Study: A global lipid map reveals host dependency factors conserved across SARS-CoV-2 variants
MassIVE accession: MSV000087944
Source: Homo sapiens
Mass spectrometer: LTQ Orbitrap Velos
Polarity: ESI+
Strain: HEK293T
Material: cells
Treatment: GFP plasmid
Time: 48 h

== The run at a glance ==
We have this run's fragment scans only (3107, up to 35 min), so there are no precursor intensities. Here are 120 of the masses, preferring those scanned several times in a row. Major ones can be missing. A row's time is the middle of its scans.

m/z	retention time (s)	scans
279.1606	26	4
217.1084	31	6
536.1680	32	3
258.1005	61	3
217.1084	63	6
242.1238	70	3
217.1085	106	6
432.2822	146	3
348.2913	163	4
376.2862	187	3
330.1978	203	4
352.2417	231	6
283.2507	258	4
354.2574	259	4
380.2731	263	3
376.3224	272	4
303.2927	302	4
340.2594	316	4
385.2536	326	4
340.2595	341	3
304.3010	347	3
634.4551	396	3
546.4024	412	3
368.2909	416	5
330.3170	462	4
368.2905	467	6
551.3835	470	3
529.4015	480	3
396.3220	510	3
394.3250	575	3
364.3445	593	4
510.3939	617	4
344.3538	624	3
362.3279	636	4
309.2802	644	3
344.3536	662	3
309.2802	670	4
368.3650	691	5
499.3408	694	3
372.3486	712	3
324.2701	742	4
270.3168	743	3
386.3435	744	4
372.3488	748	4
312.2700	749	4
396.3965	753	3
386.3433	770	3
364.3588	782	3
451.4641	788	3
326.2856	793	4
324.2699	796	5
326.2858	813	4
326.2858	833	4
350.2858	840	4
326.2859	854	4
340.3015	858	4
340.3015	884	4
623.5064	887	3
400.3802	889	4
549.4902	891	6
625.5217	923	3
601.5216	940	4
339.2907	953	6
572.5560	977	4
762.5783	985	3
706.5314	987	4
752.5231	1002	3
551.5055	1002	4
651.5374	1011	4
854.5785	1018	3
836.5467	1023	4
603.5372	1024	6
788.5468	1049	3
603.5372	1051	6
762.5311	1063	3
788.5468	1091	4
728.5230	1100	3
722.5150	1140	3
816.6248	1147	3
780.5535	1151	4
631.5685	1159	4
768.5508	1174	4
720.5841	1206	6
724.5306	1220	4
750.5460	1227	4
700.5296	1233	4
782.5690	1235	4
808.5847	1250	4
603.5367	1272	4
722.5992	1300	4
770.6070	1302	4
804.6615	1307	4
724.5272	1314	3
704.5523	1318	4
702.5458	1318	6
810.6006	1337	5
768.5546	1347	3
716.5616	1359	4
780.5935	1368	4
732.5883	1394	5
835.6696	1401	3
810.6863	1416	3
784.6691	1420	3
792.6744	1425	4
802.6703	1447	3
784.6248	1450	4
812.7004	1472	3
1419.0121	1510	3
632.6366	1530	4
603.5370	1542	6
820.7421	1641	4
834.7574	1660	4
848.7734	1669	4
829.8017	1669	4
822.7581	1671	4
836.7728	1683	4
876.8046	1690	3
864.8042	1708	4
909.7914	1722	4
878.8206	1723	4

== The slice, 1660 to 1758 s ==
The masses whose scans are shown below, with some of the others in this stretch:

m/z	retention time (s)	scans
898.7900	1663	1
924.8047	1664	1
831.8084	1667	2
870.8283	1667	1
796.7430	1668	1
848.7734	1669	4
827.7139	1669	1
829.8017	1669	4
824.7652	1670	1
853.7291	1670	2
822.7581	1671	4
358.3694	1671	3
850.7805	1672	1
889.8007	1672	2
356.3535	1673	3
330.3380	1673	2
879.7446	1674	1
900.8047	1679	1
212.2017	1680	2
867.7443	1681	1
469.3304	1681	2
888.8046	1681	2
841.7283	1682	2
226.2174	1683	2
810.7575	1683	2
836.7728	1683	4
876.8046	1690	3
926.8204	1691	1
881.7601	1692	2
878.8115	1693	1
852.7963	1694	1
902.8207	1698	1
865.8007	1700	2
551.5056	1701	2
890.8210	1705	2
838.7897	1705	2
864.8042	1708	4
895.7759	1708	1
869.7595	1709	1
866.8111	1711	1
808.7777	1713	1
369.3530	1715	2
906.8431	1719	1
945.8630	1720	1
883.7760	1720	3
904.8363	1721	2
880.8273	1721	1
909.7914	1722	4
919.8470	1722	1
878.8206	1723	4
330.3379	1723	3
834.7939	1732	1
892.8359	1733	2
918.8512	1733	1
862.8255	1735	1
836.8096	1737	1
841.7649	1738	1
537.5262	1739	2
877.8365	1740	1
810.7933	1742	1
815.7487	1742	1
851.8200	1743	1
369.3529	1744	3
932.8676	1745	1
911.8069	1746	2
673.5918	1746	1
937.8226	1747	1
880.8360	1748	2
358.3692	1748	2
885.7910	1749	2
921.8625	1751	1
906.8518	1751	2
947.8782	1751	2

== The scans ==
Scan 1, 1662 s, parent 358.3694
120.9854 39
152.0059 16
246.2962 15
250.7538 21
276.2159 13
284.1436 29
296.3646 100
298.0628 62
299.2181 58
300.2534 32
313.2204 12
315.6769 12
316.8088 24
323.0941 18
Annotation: Tentative composition C22H48NO2+.

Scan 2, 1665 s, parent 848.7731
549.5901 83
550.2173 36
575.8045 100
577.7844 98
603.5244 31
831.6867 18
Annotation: Tentative composition C53H102NO6+. Some main peaks are unassigned, so the spectrum may be mixed.

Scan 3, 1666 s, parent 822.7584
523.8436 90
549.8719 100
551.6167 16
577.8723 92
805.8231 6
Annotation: Tentative composition C51H100NO6+. Some main peaks are unassigned, so the spectrum may be mixed.

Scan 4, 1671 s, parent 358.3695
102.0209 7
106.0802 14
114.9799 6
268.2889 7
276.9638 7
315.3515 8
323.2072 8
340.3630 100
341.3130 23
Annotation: Tentative composition C22H48NO2+.

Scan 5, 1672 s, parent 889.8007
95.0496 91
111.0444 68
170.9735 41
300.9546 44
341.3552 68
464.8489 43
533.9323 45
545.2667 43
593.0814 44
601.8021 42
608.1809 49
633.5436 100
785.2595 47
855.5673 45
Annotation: Ion formula C55H105N2O6+; adduct and structure open. This ion alone may not settle the call.

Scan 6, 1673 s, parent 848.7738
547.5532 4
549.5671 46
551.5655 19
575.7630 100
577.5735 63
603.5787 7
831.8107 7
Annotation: Tentative composition C53H102NO6+.

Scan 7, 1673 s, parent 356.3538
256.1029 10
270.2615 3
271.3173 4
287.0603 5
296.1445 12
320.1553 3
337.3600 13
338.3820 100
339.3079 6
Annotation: Ion formula C22H46NO2+; adduct and structure open. Some main peaks are unassigned, so the spectrum may be mixed.

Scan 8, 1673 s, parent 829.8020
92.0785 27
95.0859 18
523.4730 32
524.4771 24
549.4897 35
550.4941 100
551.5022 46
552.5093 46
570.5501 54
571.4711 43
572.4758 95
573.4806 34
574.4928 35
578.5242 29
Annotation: By mass alone: 95.0859 C7H11+. Formula: undetermined. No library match.

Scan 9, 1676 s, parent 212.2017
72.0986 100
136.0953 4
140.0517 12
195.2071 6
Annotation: Tentative composition C13H26NO+. Some main peaks are unassigned, so the spectrum may be mixed.

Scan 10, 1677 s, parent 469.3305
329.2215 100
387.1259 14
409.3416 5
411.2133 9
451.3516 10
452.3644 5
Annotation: Tentative composition C28H46NaO4+. A better scan would help confirm this. Some main peaks are unassigned, so the spectrum may be mixed.

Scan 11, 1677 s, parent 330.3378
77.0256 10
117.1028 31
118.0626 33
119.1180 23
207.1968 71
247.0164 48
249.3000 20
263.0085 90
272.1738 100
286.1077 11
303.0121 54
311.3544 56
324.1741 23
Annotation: Tentative composition C20H44NO2+. Some main peaks are unassigned, so the spectrum may be mixed.

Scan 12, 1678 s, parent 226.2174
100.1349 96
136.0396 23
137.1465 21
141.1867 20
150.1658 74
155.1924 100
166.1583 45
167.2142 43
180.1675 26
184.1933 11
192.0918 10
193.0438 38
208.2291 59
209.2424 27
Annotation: Tentative composition C14H28NO+. A better scan would help confirm this. Some main peaks are unassigned, so the spectrum may be mixed.

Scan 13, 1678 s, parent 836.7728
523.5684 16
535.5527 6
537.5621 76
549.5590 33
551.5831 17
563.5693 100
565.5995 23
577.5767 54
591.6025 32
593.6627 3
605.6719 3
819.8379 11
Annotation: Tentative composition C52H102NO6+. A better scan would help confirm this.

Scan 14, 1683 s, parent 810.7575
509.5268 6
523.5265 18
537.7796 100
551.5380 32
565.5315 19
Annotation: Ion formula C50H100NO6+; adduct and structure open. Some main peaks are unassigned, so the spectrum may be mixed.

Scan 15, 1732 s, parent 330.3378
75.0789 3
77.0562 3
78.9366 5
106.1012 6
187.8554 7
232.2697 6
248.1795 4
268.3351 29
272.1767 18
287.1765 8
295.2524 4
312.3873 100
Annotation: Tentative composition C20H44NO2+. Some main peaks are unassigned, so the spectrum may be mixed.

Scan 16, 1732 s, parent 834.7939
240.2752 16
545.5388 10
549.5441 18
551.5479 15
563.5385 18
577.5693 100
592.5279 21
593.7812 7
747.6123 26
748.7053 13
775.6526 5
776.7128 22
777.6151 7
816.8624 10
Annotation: Tentative composition C53H104NO5+.

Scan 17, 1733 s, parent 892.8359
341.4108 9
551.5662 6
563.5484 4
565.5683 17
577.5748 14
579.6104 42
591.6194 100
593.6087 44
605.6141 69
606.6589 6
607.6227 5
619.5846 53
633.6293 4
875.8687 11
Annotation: Tentative composition C56H110NO6+.

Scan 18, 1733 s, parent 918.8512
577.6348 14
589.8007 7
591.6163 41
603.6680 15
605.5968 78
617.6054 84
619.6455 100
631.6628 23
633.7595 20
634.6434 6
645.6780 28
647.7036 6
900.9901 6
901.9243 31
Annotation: Tentative composition C58H112NO6+.

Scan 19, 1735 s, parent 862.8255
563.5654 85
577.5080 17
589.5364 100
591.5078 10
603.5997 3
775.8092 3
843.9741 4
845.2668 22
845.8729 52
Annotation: Tentative composition C55H108NO5+. A better scan would help confirm this. Some main peaks are unassigned, so the spectrum may be mixed.

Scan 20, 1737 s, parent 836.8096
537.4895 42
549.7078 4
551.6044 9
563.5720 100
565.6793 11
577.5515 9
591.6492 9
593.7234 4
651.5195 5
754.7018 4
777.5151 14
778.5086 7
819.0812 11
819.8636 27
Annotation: Tentative composition C53H106NO5+.

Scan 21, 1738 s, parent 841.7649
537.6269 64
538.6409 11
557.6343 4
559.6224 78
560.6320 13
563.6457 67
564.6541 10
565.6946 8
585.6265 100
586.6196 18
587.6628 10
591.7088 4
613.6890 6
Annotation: Tentative composition C53H102NaO5+. This ion alone may not settle the call.

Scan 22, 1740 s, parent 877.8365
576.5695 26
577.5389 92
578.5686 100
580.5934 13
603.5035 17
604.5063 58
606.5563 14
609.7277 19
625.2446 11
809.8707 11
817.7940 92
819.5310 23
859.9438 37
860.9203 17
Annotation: Tentative composition C55H109N2O5+. A better scan would help confirm this.

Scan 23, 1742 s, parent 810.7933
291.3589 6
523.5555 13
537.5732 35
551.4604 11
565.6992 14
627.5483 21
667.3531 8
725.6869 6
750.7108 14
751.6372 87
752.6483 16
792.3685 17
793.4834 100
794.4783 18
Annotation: Tentative composition C51H104NO5+. A better scan would help confirm this. Some main peaks are unassigned, so the spectrum may be mixed.

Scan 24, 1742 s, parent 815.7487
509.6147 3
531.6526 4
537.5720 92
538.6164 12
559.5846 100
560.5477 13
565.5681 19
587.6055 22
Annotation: Tentative composition C51H100NaO5+. This ion alone may not settle the call.

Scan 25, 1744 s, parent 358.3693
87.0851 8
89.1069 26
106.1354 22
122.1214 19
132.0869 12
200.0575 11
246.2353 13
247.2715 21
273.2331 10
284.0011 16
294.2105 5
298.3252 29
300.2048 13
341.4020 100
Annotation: Tentative composition C22H48NO2+.

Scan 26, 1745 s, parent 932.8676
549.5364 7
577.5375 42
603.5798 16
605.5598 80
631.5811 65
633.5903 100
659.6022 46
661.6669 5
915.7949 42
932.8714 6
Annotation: Ion formula C59H114NO6+; adduct and structure open.

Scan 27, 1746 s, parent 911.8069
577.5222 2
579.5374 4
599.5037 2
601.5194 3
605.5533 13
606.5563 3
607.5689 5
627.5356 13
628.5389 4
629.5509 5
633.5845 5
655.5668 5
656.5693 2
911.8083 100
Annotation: Ion C57H108NaO6+, likely [M+Na]+ of C57H108O6; structure open. (p = 0.86). Likely class: Glycerolipids.
Annotated peaks:
- 577.5222 C37H69O4+
- 579.5374 C37H71O4+
- 599.5037 C37H68NaO4+
- 601.5194 C37H70NaO4+
- 605.5533 C39H73O4+
- 607.5689 C39H75O4+
- 627.5356 C39H72NaO4+
- 629.5509 C39H74NaO4+
- 633.5845 C41H77O4+
- 655.5668 C41H76NaO4+
- 911.8083 C57H108NaO6+ precursor

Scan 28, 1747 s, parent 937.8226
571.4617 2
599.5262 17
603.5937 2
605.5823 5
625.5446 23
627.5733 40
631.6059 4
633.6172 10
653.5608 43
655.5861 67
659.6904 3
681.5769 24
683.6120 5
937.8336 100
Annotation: Ion formula C59H110NaO6+; adduct and structure open. A better scan would help confirm this.

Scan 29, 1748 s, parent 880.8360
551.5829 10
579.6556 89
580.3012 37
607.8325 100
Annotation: Tentative composition C55H110NO6+. A better scan would help confirm this.

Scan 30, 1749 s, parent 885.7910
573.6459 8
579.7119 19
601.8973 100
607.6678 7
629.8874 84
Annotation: Ion formula C55H106NaO6+; adduct and structure open. A better scan would help confirm this. Some main peaks are unassigned, so the spectrum may be mixed.

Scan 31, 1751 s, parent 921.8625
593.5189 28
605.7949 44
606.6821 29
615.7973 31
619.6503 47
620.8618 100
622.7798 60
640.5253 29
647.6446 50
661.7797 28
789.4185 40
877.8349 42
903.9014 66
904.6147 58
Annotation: Ion formula C57H113N2O6+; adduct and structure open. This ion alone may not settle the call.

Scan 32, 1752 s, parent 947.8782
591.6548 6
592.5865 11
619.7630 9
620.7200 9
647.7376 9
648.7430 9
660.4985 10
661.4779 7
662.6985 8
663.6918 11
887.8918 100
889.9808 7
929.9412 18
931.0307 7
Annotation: Tentative composition C59H115N2O6+. This ion alone may not settle the call. (p = 0.57).
Annotated peaks:
- 648.7430 C45H94N+

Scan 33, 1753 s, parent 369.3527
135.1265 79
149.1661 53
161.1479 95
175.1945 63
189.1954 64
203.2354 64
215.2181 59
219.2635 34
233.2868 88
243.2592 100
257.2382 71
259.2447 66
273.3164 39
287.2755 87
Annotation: Ion formula C27H45+; adduct and structure open. A better scan would help confirm this. Some main peaks are unassigned, so the spectrum may be mixed.

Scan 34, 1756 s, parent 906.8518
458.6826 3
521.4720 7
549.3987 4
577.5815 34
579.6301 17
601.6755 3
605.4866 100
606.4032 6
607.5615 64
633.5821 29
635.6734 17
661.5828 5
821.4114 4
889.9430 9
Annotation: Ion formula C57H112NO6+; adduct and structure open.

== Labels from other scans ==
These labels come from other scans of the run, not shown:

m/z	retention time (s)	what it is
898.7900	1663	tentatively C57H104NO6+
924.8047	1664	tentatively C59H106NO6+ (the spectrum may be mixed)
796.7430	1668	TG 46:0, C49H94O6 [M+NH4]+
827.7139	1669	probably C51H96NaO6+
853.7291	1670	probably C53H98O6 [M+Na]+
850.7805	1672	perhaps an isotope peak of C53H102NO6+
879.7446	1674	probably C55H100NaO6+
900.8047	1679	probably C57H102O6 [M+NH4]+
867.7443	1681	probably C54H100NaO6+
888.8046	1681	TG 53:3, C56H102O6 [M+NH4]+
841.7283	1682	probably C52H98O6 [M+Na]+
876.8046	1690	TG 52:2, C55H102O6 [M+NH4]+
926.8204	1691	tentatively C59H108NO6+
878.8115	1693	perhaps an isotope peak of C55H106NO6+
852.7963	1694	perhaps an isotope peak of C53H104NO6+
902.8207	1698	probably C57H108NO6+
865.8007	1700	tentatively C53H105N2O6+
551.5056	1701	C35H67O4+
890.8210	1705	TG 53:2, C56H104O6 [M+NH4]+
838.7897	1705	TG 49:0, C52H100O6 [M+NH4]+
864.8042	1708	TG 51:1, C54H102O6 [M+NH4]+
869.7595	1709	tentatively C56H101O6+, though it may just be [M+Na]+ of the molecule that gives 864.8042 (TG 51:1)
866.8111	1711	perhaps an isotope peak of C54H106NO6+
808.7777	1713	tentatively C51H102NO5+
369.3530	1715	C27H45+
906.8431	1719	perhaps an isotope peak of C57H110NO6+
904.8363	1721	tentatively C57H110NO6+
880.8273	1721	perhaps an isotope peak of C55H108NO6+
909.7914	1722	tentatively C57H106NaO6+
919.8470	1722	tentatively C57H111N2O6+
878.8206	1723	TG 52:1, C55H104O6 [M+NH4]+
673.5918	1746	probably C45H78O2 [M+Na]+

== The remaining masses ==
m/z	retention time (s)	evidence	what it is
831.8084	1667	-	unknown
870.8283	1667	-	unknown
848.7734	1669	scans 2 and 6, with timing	probably [M+NH4]+ of the molecule that gives 853.7291 (C53H98O6)
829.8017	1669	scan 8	unknown
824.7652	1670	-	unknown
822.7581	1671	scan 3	tentatively C51H100NO6+ (the spectrum may be mixed)
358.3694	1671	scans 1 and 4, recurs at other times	tentatively C22H48NO2+ (perhaps background, or a peak's tail)
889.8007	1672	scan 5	probably C55H105N2O6+
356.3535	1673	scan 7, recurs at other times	probably C22H46NO2+ (the spectrum may be mixed) (perhaps background, or a peak's tail)
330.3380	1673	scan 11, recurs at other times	tentatively C20H44NO2+ (the spectrum may be mixed) (perhaps background, or a peak's tail)
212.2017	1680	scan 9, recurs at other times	tentatively C13H26NO+ (the spectrum may be mixed) (perhaps background, or a peak's tail)
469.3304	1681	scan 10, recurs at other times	tentatively C28H46NaO4+ (the spectrum may be mixed) (perhaps background, or a peak's tail)
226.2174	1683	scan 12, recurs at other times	tentatively C14H28NO+ (the spectrum may be mixed) (perhaps background, or a peak's tail)
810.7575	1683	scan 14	probably C50H100NO6+ (the spectrum may be mixed)
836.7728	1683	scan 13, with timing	probably [M+NH4]+ of the molecule that gives 841.7283 (C52H98O6)
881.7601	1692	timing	probably [M+Na]+ of the molecule that gives 876.8046 (TG 52:2)
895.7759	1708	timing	probably [M+Na]+ of the molecule that gives 890.8210 (TG 53:2)
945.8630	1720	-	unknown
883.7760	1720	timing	probably [M+Na]+ of the molecule that gives 878.8206 (TG 52:1)
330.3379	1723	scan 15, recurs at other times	tentatively C20H44NO2+ (the spectrum may be mixed) (perhaps background, or a peak's tail)
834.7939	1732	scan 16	tentatively C53H104NO5+
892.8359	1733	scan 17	tentatively C56H110NO6+
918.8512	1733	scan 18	tentatively C58H112NO6+
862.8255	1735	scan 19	tentatively C55H108NO5+ (the spectrum may be mixed)
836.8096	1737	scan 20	tentatively C53H106NO5+
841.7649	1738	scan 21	tentatively C53H102NaO5+
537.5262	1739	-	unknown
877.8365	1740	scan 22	tentatively C55H109N2O5+
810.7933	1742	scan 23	tentatively C51H104NO5+ (the spectrum may be mixed)
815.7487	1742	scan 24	tentatively C51H100NaO5+
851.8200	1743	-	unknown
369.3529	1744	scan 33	probably C27H45+ (the spectrum may be mixed)
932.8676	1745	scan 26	probably C59H114NO6+
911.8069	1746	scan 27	probably C57H108O6 [M+Na]+
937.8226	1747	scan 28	probably C59H110NaO6+
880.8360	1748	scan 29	tentatively C55H110NO6+
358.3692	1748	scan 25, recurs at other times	tentatively C22H48NO2+ (perhaps background, or a peak's tail)
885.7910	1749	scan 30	probably C55H106NaO6+ (the spectrum may be mixed)
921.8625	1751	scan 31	probably C57H113N2O6+
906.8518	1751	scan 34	probably C57H112NO6+
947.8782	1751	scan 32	tentatively C59H115N2O6+

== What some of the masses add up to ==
- At 1670 s, 2 masses probably come from one molecule, C53H98O6: 853.7291 [M+Na]+ and 848.7734 [M+NH4]+.
- At 1682 s, 2 masses probably come from one molecule, C52H98O6: 841.7283 [M+Na]+ and 836.7728 [M+NH4]+.
- At 1690 s, 2 masses probably come from one molecule, TG 52:2 (C55H102O6): 876.8046 [M+NH4]+ and 881.7601 [M+Na]+.
- At 1705 s, 2 masses probably come from one molecule, TG 53:2 (C56H104O6): 890.8210 [M+NH4]+ and 895.7759 [M+Na]+.
- At 1723 s, 2 masses probably come from one molecule, TG 52:1 (C55H104O6): 878.8206 [M+NH4]+ and 883.7760 [M+Na]+.